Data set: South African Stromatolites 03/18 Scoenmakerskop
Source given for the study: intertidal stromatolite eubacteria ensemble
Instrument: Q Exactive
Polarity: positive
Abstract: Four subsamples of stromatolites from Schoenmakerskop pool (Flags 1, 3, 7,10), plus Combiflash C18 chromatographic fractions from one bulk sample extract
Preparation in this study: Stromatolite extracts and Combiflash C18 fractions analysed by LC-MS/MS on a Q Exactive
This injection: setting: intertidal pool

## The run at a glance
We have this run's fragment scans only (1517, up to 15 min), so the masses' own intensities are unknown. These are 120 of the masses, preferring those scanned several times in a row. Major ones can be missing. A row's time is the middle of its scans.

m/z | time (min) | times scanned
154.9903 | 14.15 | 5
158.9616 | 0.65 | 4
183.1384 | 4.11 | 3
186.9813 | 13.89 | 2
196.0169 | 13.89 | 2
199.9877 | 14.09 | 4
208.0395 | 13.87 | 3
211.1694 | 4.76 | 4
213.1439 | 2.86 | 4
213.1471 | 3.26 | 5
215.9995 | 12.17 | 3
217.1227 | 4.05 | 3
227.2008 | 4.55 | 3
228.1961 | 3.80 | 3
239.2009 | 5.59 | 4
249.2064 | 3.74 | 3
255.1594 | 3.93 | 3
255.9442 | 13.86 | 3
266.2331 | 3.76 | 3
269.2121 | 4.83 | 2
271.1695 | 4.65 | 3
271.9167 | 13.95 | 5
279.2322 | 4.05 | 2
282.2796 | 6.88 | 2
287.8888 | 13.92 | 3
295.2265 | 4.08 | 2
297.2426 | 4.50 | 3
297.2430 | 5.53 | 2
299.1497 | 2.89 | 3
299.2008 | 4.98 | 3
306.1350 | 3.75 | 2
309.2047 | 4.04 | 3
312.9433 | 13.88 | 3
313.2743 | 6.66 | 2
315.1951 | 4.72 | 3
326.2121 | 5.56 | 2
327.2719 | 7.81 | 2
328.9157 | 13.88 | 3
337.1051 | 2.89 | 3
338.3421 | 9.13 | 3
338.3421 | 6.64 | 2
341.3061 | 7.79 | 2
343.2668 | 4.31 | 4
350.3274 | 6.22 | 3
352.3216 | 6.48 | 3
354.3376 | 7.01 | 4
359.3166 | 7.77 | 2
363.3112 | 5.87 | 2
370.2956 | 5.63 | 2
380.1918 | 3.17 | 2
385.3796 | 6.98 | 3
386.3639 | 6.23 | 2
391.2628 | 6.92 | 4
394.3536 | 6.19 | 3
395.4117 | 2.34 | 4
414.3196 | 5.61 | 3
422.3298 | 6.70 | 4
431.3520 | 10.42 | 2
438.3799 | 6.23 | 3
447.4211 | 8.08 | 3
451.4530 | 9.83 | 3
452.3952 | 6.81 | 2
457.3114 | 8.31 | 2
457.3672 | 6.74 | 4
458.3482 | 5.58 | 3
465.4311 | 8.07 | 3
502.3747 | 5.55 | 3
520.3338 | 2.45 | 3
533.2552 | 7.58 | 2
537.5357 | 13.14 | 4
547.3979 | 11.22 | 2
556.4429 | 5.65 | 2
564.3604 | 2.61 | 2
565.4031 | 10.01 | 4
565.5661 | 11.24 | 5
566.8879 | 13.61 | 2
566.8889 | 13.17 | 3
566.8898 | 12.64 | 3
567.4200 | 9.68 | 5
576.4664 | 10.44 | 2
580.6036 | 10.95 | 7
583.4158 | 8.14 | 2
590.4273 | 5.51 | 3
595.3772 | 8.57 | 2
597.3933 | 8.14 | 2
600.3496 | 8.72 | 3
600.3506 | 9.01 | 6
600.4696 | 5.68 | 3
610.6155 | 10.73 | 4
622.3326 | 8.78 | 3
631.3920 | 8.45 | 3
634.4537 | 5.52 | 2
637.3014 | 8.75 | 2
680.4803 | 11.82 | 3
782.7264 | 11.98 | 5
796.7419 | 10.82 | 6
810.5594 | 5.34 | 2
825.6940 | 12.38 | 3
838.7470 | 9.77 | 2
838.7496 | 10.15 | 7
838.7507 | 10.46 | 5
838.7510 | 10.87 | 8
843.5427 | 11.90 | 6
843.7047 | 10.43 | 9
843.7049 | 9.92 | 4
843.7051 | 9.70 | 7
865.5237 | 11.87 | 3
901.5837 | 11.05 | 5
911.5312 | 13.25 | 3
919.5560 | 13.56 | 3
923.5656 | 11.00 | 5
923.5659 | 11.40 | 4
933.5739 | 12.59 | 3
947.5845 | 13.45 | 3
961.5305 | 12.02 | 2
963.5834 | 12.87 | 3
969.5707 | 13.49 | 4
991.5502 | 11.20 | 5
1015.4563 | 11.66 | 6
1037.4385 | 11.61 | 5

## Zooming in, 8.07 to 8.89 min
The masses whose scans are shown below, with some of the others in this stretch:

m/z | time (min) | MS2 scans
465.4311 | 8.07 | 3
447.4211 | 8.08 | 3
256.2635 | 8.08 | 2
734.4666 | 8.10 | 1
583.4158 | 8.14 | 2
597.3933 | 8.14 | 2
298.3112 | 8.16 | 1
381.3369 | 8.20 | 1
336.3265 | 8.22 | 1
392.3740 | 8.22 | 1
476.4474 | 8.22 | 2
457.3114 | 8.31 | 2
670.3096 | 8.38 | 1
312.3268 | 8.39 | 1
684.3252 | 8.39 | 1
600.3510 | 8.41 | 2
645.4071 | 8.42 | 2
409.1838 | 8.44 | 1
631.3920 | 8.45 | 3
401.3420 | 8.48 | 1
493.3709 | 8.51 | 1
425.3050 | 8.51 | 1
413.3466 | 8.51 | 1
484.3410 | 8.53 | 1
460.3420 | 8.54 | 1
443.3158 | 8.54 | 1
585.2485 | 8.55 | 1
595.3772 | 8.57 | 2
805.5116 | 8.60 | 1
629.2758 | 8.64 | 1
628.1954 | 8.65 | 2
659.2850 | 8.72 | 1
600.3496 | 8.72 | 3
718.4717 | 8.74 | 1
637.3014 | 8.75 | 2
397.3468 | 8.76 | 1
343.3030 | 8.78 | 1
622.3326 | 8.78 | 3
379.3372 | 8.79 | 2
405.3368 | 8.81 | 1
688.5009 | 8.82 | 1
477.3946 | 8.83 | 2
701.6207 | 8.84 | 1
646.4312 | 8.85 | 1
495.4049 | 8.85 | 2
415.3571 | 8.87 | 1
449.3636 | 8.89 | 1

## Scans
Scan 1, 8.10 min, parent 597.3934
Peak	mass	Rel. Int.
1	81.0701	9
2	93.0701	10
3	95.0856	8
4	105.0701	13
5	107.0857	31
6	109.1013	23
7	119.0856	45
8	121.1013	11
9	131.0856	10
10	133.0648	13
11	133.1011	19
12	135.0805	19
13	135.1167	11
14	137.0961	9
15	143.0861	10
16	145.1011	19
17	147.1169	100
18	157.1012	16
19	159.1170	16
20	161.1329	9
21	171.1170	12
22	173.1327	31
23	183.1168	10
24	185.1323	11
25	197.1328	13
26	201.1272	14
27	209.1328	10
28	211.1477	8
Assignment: Ion formula C40H53O4+; adduct and structure open. Likely class: Prenol lipids.
Peaks:
  81.0701 C6H9+
  93.0701 C7H9+
  95.0856 C7H11+
  105.0701 C8H9+
  107.0857 C8H11+
  109.1013 C8H13+
  119.0856 C9H11+
  121.1013 C9H13+
  131.0856 C10H11+
  133.0648 C9H9O+
  133.1011 C10H13+
  135.0805 C9H11O+
  135.1167 C10H15+
  137.0961 C9H13O+
  143.0861 C11H11+
  145.1011 C11H13+
  147.1169 C11H15+
  157.1012 C12H13+
  159.1170 C12H15+
  161.1329 C12H17+
  171.1170 C13H15+
  173.1327 C13H17+
  183.1168 C14H15+
  185.1323 C14H17+
  197.1328 C15H17+
  201.1272 C14H17O+
  209.1328 C16H17+
  211.1477 C16H19+

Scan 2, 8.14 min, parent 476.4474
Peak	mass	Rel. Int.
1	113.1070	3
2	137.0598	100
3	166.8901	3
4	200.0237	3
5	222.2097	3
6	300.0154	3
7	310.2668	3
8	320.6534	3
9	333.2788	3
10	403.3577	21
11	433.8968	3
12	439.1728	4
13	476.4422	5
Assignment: Ion formula C31H58NO2+; adduct and structure open.
Peaks:
  137.0598 C8H9O2+
  403.3577 C27H47O2+ (loss of C4H11N)
  476.4422 precursor

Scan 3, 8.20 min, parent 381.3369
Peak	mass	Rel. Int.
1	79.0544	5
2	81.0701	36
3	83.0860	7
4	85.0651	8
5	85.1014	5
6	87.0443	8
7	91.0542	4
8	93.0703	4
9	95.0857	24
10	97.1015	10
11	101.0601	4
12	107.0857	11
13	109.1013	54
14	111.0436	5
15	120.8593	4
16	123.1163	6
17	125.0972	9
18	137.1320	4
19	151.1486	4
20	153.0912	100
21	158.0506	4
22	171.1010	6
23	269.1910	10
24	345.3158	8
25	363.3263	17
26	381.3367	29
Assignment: Tentative composition C24H45O3+.
Peaks:
  79.0544 C6H7+
  81.0701 C6H9+
  83.0860 C6H11+
  85.0651 C5H9O+
  85.1014 C6H13+
  87.0443 C4H7O2+
  93.0703 C7H9+
  95.0857 C7H11+
  97.1015 C7H13+
  107.0857 C8H11+
  109.1013 C8H13+
  111.0436 C6H7O2+
  123.1163 C9H15+
  125.0972 C8H13O+
  151.1486 C11H19+
  153.0912 C9H13O2+
  171.1010 C9H15O3+
  345.3158 C24H41O+ (loss of 2 H2O)
  363.3263 C24H43O2+ (loss of H2O)
  381.3367 precursor

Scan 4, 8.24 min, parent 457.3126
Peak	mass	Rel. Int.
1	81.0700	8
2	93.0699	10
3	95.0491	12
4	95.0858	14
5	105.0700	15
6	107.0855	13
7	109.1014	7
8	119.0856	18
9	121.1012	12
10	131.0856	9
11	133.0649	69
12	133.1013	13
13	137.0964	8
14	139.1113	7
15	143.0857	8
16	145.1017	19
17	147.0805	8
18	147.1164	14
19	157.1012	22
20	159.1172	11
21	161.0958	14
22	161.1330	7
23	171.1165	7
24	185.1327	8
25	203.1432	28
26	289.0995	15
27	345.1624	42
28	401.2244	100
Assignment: Likely formula C32H40O2 ([M+H]+, ion C32H41O2+).
Peaks:
  81.0700 C6H9+
  93.0699 C7H9+
  95.0491 C6H7O+
  95.0858 C7H11+
  105.0700 C8H9+
  107.0855 C8H11+
  109.1014 C8H13+
  119.0856 C9H11+
  121.1012 C9H13+
  131.0856 C10H11+
  133.0649 C9H9O+
  133.1013 C10H13+
  137.0964 C9H13O+
  139.1113 C9H15O+
  143.0857 C11H11+
  145.1017 C11H13+
  147.0805 C10H11O+
  147.1164 C11H15+
  157.1012 C12H13+
  159.1172 C12H15+
  161.0958 C11H13O+
  161.1330 C12H17+
  171.1165 C13H15+
  185.1327 C14H17+
  203.1432 C14H19O+
Possible structures for C32H40O2 [M+H]+ (probability):
  CC(C=CC=C(C)C=CC=O)=CC=CC=C(C)C=CC=C(C)C=CC1=C(C)C(=O)CCC1(C)C (in silico) 21%
  none of these 79%

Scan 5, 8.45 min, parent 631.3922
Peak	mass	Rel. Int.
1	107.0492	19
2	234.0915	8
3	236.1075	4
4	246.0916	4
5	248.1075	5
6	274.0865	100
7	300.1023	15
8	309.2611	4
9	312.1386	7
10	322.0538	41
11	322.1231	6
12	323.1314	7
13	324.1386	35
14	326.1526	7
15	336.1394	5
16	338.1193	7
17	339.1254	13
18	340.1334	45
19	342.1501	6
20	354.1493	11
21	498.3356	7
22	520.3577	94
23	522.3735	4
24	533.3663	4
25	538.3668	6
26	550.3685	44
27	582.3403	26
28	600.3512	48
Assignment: Mass differences fit CH5N to 600.3512. Low-mass fragments fit 107.0492 C7H7O+. Formula: undetermined. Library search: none.

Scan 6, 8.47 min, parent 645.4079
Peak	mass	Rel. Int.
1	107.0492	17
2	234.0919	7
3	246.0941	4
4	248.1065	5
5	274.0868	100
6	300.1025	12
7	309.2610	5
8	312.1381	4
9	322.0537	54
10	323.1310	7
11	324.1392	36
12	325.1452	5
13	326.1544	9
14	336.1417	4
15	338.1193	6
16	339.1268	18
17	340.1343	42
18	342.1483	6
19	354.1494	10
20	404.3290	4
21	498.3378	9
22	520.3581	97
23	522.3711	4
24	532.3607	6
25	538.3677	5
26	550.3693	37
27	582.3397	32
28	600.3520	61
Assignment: Mass differences fit C2H7N to 600.3520. Low-mass fragments fit 107.0492 C7H7O+. Formula: undetermined. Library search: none.

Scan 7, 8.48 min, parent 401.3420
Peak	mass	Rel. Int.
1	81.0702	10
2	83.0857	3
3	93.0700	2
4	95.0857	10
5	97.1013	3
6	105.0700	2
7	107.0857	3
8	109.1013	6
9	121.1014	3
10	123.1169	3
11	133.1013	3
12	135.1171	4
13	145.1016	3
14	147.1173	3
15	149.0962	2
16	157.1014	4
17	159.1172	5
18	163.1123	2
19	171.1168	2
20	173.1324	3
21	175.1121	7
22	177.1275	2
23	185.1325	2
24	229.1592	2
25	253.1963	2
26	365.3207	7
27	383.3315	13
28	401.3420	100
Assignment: 7-Oxocholesterol, C27H44O2, [M+H]+, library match (level 2). SMILES CC(C)CCCC(C)C1CCC2C3C(=O)C=C4CC(O)CCC4(C)C3CCC12C The spectrum does not separate it from Calcidiol (C=C1CCC(O)CC1=CC=C1CCCC2(C)C1CCC2C(C)CCCC(C)(C)O).
Peaks:
  81.0702 C6H9+
  83.0857 C6H11+
  93.0700 C7H9+
  95.0857 C7H11+
  105.0700 C8H9+
  107.0857 C8H11+
  109.1013 C8H13+
  121.1014 C9H13+
  123.1169 C9H15+
  133.1013 C10H13+
  135.1171 C10H15+
  145.1016 C11H13+
  147.1173 C11H15+
  149.0962 C10H13O+
  157.1014 C12H13+
  159.1172 C12H15+
  163.1123 C11H15O+
  171.1168 C13H15+
  173.1324 C13H17+
  175.1121 C12H15O+
  177.1275 C12H17O+
  185.1325 C14H17+
  229.1592 C16H21O+
  365.3207 C27H41+ (loss of 2 H2O)
  383.3315 C27H43O+ (loss of H2O)
  401.3420 precursor

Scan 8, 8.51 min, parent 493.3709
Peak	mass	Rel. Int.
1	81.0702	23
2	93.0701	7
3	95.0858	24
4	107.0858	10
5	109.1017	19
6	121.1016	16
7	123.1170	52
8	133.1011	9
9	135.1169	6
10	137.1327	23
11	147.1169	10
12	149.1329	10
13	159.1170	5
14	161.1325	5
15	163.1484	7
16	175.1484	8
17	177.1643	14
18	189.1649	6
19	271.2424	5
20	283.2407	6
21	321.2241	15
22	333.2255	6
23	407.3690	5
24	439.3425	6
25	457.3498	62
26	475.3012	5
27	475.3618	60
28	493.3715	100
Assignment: Mass differences fit H2O to 475.3618, 2 H2O to 457.3498. Low-mass fragments fit 163.1484 C12H19+, 161.1325 C12H17+, 159.1170 C12H15+, 149.1329 C11H17+, 147.1169 C11H15+, 137.1327 C10H17+, 135.1169 C10H15+, 133.1011 C10H13+, 123.1170 C9H15+, 121.1016 C9H13+, 109.1017 C8H13+, 107.0858 C8H11+, 95.0858 C7H11+, 93.0701 C7H9+, 81.0702 C6H9+. Ranked ion formulas (unconfirmed): C30H53O3S+, score 0.42. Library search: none. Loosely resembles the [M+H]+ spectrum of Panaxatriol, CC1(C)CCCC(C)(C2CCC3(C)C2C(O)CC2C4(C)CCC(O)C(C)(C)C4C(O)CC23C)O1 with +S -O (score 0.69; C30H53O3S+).

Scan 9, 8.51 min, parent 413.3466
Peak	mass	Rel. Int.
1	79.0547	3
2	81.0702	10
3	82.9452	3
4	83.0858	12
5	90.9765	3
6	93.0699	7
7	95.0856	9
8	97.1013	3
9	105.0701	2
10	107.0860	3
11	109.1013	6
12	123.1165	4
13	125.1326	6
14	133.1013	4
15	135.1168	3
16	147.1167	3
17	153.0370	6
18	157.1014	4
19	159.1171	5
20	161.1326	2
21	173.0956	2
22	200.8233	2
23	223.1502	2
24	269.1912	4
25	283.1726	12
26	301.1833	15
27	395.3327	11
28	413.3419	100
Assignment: Low-mass fragments fit 161.1326 C12H17+, 159.1171 C12H15+, 157.1014 C12H13+, 147.1167 C11H15+, 135.1168 C10H15+, 133.1013 C10H13+, 125.1326 C9H17+, 123.1165 C9H15+, 109.1013 C8H13+, 107.0860 C8H11+, 105.0701 C8H9+, 97.1013 C7H13+, 95.0856 C7H11+, 93.0699 C7H9+, 83.0858 C6H11+, 81.0702 C6H9+, 79.0547 C6H7+. Formula: undetermined. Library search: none.

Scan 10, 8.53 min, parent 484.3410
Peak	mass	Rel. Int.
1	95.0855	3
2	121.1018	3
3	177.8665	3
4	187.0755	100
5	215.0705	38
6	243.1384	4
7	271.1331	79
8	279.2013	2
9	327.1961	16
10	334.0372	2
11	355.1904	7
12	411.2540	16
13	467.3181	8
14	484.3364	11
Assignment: Ranked ion formulas (unconfirmed): C30H46NO4+, score 0.59. If C30H46NO4+: assigned product ions: 467.3181 C30H43O4+, 411.2540 C26H35O4+, 355.1904 C22H27O4+, 327.1961 C21H27O3+, 271.1331 C17H19O3+, 215.0705 C13H11O3+, 187.0755 C12H11O2+. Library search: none.

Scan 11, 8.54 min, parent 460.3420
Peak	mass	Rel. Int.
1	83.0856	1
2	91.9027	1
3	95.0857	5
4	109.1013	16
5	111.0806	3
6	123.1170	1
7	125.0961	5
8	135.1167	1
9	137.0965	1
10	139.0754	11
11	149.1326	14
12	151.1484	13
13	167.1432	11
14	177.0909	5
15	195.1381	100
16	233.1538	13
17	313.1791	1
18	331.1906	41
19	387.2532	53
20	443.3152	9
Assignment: Ion formula C28H46NO4+; adduct and structure open.
Peaks:
  95.0857 C7H11+
  109.1013 C8H13+
  125.0961 C8H13O+
  139.0754 C8H11O2+
  149.1326 C11H17+
  151.1484 C11H19+
  167.1432 C11H19O+
  177.0909 C11H13O2+
  195.1381 C12H19O2+
  233.1538 C15H21O2+
  331.1906 C20H27O4+
  387.2532 C24H35O4+ (loss of C4H11N)
  443.3152 C28H43O4+ (loss of NH3)

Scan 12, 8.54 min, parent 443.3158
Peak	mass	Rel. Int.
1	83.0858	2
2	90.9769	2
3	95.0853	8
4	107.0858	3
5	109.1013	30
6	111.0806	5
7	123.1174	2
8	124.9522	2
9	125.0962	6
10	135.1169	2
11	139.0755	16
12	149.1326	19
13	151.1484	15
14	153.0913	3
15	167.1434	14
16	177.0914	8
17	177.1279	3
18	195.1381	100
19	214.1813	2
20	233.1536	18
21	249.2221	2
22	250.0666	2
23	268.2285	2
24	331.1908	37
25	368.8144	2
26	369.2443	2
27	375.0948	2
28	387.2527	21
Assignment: Tentative composition C28H43O4+. This ion alone may not settle the call.
Peaks:
  95.0853 C7H11+
  109.1013 C8H13+
  111.0806 C7H11O+
  125.0962 C8H13O+
  139.0755 C8H11O2+
  149.1326 C11H17+
  151.1484 C11H19+
  167.1434 C11H19O+
  177.0914 C11H13O2+
  195.1381 C12H19O2+
  233.1536 C15H21O2+
  331.1908 C20H27O4+
  387.2527 C24H35O4+ (loss of C4H8)

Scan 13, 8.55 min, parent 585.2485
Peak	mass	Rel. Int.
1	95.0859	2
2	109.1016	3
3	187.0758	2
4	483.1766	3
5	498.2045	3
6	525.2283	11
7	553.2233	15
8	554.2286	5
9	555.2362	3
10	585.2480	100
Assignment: Mass differences fit CH2O to 555.2362, CH4O to 553.2233, C2H4O2 to 525.2283. Ranked ion formulas (unconfirmed): C35H37O8+, score 0.67. The first would be C35H36O8 as [M+H]+. If C35H37O8+: fragments: 555.2362 C34H35O7+, 553.2233 C34H33O7+, 525.2283 C33H33O6+, 187.0758 C12H11O2+, 109.1016 C8H13+, 95.0859 C7H11+. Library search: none.

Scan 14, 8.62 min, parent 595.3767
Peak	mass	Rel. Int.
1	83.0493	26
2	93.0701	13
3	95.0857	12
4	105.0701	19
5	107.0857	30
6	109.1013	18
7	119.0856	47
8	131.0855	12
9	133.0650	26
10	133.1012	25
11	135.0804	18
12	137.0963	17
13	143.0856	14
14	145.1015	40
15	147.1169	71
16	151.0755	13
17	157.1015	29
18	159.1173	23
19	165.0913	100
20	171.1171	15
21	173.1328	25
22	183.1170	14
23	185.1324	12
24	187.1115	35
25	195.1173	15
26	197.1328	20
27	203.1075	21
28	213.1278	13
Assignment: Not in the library, but it fragments like Astaxanthin (CC(C=CC=C(C)C=CC1C(C)C(=O)C(=O)CC1(C)C)=CC=CC=C(C)C=CC=C(C)C=CC1C(C)C(=O)C(=O)CC1(C)C) offset by -2.0157 = -H2. Formula C40H50O4, [M+H]+. The scaffold is a hypothesis.
Peaks:
  93.0701 C7H9+
  95.0857 C7H11+
  105.0701 C8H9+
  107.0857 C8H11+
  109.1013 C8H13+
  119.0856 C9H11+
  131.0855 C10H11+
  133.0650 C9H9O+
  133.1012 C10H13+
  135.0804 C9H11O+
  137.0963 C9H13O+
  143.0856 C11H11+
  145.1015 C11H13+
  147.1169 C11H15+
  157.1015 C12H13+
  159.1173 C12H15+
  171.1171 C13H15+
  173.1328 C13H17+
  183.1170 C14H15+
  185.1324 C14H17+
  187.1115 C13H15O+
  195.1173 C15H15+
  197.1328 C15H17+

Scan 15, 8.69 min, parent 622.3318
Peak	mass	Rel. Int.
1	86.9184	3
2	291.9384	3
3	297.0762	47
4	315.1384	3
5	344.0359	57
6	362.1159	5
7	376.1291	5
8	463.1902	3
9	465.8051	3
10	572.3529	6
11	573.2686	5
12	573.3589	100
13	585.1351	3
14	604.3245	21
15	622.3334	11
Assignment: Ion C38H47F3NOS+; neutral C38H46F3NOS, RDBE 15; structure open.
Peaks:
  297.0762 C18H10F3N+•
  344.0359 C18H9F3NOS+
  362.1159 C23H15F3N+
  572.3529 C38H45F3N+ (loss of H2OS)
  573.3589 C38H46F3N+•
  604.3245 C38H45F3NS+ (loss of H2O)
  622.3334 precursor

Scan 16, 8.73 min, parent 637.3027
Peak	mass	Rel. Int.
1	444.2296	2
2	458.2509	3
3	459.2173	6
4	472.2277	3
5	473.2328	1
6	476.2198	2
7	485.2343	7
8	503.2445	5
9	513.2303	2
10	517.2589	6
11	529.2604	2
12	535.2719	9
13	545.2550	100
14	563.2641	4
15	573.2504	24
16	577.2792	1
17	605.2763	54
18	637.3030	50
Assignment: Likely formula C37H40N4O6 ([M+H]+, ion C37H41N4O6+). Likely class: Tetrapyrroles and derivatives.
Peaks:
  535.2719 C33H35N4O3+
  545.2550 C34H33N4O3+ (loss of C3H8O3)
  563.2641 C34H35N4O4+ (loss of C3H6O2)
  573.2504 C35H33N4O4+
  605.2763 C36H37N4O5+ (loss of CH4O)
  637.3030 precursor
Possible structures for C37H40N4O6 [M+H]+ (probability):
  C=Cc1c(C)c2cc3nc(c(CC(=O)OC)c4nc(cc5[nH]c(cc1[nH]2)c(C)c5CC)C(C)=C4C(=O)OC)C(=CCC(=O)OC)C3C 26%
  C=Cc1c(C)c2cc3nc(c(CCC(=O)OC)c4nc(cc5[nH]c(cc1[nH]2)c(C)c5CC)C(C)=C4C(=O)OC)C(CCC(=O)O)=C3C 3%
  none of these 71%

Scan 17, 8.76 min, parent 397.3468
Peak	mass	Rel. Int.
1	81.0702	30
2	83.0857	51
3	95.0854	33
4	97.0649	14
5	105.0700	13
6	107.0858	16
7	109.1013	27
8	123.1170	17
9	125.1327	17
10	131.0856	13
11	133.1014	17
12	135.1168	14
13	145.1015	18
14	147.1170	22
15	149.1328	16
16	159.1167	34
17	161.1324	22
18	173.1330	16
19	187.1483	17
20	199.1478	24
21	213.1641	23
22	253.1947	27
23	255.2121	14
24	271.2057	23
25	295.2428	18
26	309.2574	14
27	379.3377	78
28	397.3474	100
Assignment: Ion formula C28H45O+; adduct and structure open.
Peaks:
  81.0702 C6H9+
  83.0857 C6H11+
  95.0854 C7H11+
  97.0649 C6H9O+
  105.0700 C8H9+
  107.0858 C8H11+
  109.1013 C8H13+
  123.1170 C9H15+
  125.1327 C9H17+
  131.0856 C10H11+
  133.1014 C10H13+
  135.1168 C10H15+
  145.1015 C11H13+
  147.1170 C11H15+
  149.1328 C11H17+
  159.1167 C12H15+
  161.1324 C12H17+
  173.1330 C13H17+
  187.1483 C14H19+
  199.1478 C15H19+
  213.1641 C16H21+
  253.1947 C19H25+
  255.2121 C19H27+
  271.2057 C19H27O+
  295.2428 C22H31+
  309.2574 C23H33+ (loss of C5H12O)
  379.3377 C28H43+ (loss of H2O)
  397.3474 precursor
Possible structures (probability):
  CC(C)=C(C)CCC(C)C1CCC2C3=CC=C4CC(O)CCC4(C)C3CCC21C as [M+H]+ 17%
  CC(CCC(C)C(C)(C)O)C1CCC2C3=CC=C4CC(O)CCC4(C)C3CCC21C as [M+H-H2O]+ 9%
  none of these 74%

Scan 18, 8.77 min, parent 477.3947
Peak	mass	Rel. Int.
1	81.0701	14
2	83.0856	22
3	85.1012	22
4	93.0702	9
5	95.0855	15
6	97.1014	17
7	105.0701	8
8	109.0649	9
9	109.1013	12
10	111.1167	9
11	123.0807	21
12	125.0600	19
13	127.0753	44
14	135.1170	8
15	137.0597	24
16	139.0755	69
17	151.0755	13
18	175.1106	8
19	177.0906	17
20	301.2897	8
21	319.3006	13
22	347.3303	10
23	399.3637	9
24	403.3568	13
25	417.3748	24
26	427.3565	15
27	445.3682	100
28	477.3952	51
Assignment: Ion formula C30H53O4+; adduct and structure open.
Peaks:
  81.0701 C6H9+
  83.0856 C6H11+
  85.1012 C6H13+
  93.0702 C7H9+
  95.0855 C7H11+
  97.1014 C7H13+
  105.0701 C8H9+
  109.0649 C7H9O+
  109.1013 C8H13+
  111.1167 C8H15+
  123.0807 C8H11O+
  125.0600 C7H9O2+
  127.0753 C7H11O2+
  135.1170 C10H15+
  137.0597 C8H9O2+
  139.0755 C8H11O2+
  151.0755 C9H11O2+
  177.0906 C11H13O2+
  301.2897 C22H37+
  319.3006 C22H39O+
  347.3303 C24H43O+
  399.3637 C28H47O+ (loss of C2H6O3)
  403.3568 C27H47O2+ (loss of C3H6O2)
  417.3748 C28H49O2+ (loss of C2H4O2)
  427.3565 C29H47O2+
  445.3682 C29H49O3+ (loss of CH4O)
  477.3952 precursor

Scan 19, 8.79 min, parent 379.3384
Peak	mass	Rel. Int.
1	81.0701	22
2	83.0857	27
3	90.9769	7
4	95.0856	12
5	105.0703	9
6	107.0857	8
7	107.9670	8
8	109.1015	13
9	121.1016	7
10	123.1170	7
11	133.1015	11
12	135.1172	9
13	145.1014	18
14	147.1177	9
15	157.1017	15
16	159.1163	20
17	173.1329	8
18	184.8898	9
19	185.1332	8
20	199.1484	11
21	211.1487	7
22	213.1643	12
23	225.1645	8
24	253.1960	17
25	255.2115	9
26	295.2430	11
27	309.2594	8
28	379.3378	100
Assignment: Ion formula C28H43+; adduct and structure open. Likely class: Steroids and steroid derivatives.
Peaks:
  81.0701 C6H9+
  83.0857 C6H11+
  95.0856 C7H11+
  105.0703 C8H9+
  107.0857 C8H11+
  109.1015 C8H13+
  121.1016 C9H13+
  123.1170 C9H15+
  133.1015 C10H13+
  135.1172 C10H15+
  145.1014 C11H13+
  147.1177 C11H15+
  157.1017 C12H13+
  159.1163 C12H15+
  173.1329 C13H17+
  185.1332 C14H17+
  199.1484 C15H19+
  211.1487 C16H19+
  213.1643 C16H21+
  225.1645 C17H21+
  253.1960 C19H25+
  255.2115 C19H27+
  295.2430 C22H31+ (loss of C6H12)
  309.2594 C23H33+ (loss of C5H10)
  379.3378 precursor

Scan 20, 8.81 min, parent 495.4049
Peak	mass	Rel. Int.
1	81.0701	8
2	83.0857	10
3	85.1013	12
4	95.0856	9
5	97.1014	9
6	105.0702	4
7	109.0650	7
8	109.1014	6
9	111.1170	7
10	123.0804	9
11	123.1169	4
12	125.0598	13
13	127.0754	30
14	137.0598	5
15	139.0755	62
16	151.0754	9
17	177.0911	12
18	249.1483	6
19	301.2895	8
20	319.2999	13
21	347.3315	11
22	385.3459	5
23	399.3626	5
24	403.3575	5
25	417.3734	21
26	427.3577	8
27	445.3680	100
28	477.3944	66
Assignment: Ion formula C30H55O5+; adduct and structure open.
Peaks:
  81.0701 C6H9+
  83.0857 C6H11+
  85.1013 C6H13+
  95.0856 C7H11+
  97.1014 C7H13+
  105.0702 C8H9+
  109.0650 C7H9O+
  109.1014 C8H13+
  111.1170 C8H15+
  123.0804 C8H11O+
  123.1169 C9H15+
  125.0598 C7H9O2+
  127.0754 C7H11O2+
  137.0598 C8H9O2+
  139.0755 C8H11O2+
  151.0754 C9H11O2+
  177.0911 C11H13O2+
  249.1483 C15H21O3+
  301.2895 C22H37+
  319.2999 C22H39O+
  347.3315 C24H43O+
  385.3459 C27H45O+
  399.3626 C28H47O+
  403.3575 C27H47O2+ (loss of C3H8O3)
  417.3734 C28H49O2+ (loss of C2H6O3)
  427.3577 C29H47O2+
  445.3680 C29H49O3+
  477.3944 C30H53O4+ (loss of H2O)

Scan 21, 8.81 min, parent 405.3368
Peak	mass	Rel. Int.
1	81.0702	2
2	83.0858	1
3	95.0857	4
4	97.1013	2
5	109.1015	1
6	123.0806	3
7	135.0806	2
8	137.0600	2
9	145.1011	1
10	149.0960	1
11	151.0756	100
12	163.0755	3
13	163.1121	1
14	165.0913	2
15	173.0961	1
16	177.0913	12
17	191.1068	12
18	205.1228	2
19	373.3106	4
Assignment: Tentative composition C26H45O3+.
Peaks:
  95.0857 C7H11+
  151.0756 C9H11O2+
  177.0913 C11H13O2+
  191.1068 C12H15O2+

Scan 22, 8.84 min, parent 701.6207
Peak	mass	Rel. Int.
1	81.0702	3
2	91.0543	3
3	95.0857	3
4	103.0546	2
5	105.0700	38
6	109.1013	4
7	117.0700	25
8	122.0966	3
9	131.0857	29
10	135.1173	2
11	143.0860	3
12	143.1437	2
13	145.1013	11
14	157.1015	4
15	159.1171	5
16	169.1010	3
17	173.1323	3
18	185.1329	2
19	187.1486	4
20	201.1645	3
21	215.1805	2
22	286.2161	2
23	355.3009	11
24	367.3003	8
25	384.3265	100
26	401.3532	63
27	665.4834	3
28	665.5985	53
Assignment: [M+H]+ of C44H80N2O4; a weak lead is CCCCCCC(O)CCCCCCCCCCC(=O)NCc1cccc(CNC(=O)CCCCCCCCCCC(O)CCCCCC)c1 or something close to it. Likely class: Fatty Acyls.
Peaks:
  105.0700 C8H9+
  117.0700 C9H9+
  131.0857 C10H11+
  145.1013 C11H13+
  159.1171 C12H15+
  187.1486 C14H19+
  355.3009 C25H39O+
  367.3003 C26H39O+
  384.3265 C26H42NO+
  401.3532 C26H45N2O+
  665.5985 C44H77N2O2+ (loss of 2 H2O)

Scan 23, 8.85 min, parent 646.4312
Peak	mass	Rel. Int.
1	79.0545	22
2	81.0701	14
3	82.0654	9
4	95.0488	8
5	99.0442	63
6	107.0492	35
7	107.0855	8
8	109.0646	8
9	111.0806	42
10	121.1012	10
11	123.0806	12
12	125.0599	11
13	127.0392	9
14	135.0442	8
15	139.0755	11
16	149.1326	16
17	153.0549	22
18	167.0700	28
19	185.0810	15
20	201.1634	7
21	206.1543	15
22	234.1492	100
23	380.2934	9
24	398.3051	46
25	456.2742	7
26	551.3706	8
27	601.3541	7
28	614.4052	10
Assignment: Mass differences fit CH4O to 614.4052. Ranked ion formulas (unconfirmed): C37H60NO8+, score 0.65. If C37H60NO8+: assigned ions: 614.4052 C36H56NO7+, 456.2742 C27H38NO5+, 398.3051 C26H40NO2+, 234.1492 C14H20NO2+, 206.1543 C13H20NO+, 201.1634 C15H21+, 185.0810 C9H13O4+, 167.0700 C9H11O3+, 153.0549 C8H9O3+, 149.1326 C11H17+, 139.0755 C8H11O2+, 135.0442 C8H7O2+, 127.0392 C6H7O3+, 125.0599 C7H9O2+, 123.0806 C8H11O+, 121.1012 C9H13+, 111.0806 C7H11O+, 109.0646 C7H9O+, 107.0855 C8H11+, 107.0492 C7H7O+, 99.0442 C5H7O2+, 95.0488 C6H7O+, 82.0654 C5H8N+, 81.0701 C6H9+, 79.0545 C6H7+. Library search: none.

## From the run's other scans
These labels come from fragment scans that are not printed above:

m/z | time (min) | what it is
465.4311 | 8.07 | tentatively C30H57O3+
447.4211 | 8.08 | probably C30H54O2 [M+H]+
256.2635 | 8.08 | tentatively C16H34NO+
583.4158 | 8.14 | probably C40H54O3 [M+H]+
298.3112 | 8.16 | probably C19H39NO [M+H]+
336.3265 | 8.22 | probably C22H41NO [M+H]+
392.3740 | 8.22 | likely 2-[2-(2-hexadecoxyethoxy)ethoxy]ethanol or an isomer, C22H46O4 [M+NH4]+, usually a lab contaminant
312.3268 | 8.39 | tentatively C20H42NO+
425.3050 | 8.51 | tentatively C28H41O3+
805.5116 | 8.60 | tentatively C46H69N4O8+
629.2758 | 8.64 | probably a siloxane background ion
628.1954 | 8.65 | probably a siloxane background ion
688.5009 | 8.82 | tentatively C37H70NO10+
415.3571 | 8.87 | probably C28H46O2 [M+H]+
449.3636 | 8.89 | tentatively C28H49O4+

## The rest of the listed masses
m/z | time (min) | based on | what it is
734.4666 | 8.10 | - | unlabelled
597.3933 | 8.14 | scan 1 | C40H53O4+
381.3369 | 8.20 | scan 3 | tentatively C24H45O3+
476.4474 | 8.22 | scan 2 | C31H58NO2+
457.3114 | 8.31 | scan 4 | probably C32H40O2 [M+H]+
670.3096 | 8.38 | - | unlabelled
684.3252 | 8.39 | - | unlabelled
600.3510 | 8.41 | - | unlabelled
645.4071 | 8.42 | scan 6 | unlabelled
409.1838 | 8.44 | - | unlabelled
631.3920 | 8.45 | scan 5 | unlabelled
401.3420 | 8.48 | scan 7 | putatively 7-Oxocholesterol or an isomer, C27H44O2 [M+H]+
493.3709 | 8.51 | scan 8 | unlabelled
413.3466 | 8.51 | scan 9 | unlabelled
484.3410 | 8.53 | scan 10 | unlabelled
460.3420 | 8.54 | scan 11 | C28H46NO4+
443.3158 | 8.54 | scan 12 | tentatively C28H43O4+
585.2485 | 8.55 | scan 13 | unlabelled
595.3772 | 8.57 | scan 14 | probably C40H50O4 [M+H]+
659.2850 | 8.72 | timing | probably [M+Na]+ of the molecule that gives 637.3014 (C37H40N4O6)
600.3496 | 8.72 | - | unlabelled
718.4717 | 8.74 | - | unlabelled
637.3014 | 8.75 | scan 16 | probably C37H40N4O6 [M+H]+
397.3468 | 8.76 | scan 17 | C28H45O+
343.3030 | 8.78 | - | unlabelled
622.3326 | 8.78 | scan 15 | C38H47F3NOS+
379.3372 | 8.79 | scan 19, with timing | probably [M+H-2H2O]+ of the molecule that gives 415.3571 (C28H46O2)
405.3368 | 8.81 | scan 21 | tentatively C26H45O3+
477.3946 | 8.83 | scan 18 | C30H53O4+
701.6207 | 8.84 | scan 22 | tentatively CCCCCCC(O)CCCCCCCCCCC(=O)NCc1cccc(CNC(=O)CCCCCCCCCCC(O)CCCCCC)c1 or an isomer, C44H80N2O4 [M+H]+, usually a lab contaminant
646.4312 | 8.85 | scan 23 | unlabelled
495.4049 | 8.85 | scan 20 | C30H55O5+

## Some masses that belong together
- At 8.75 min, 2 masses probably come from one molecule, C37H40N4O6: 637.3014 [M+H]+ and 659.2850 [M+Na]+.
- At 8.87 min, 2 masses probably come from one molecule, C28H46O2: 415.3571 [M+H]+ and 379.3372 [M+H-2H2O]+.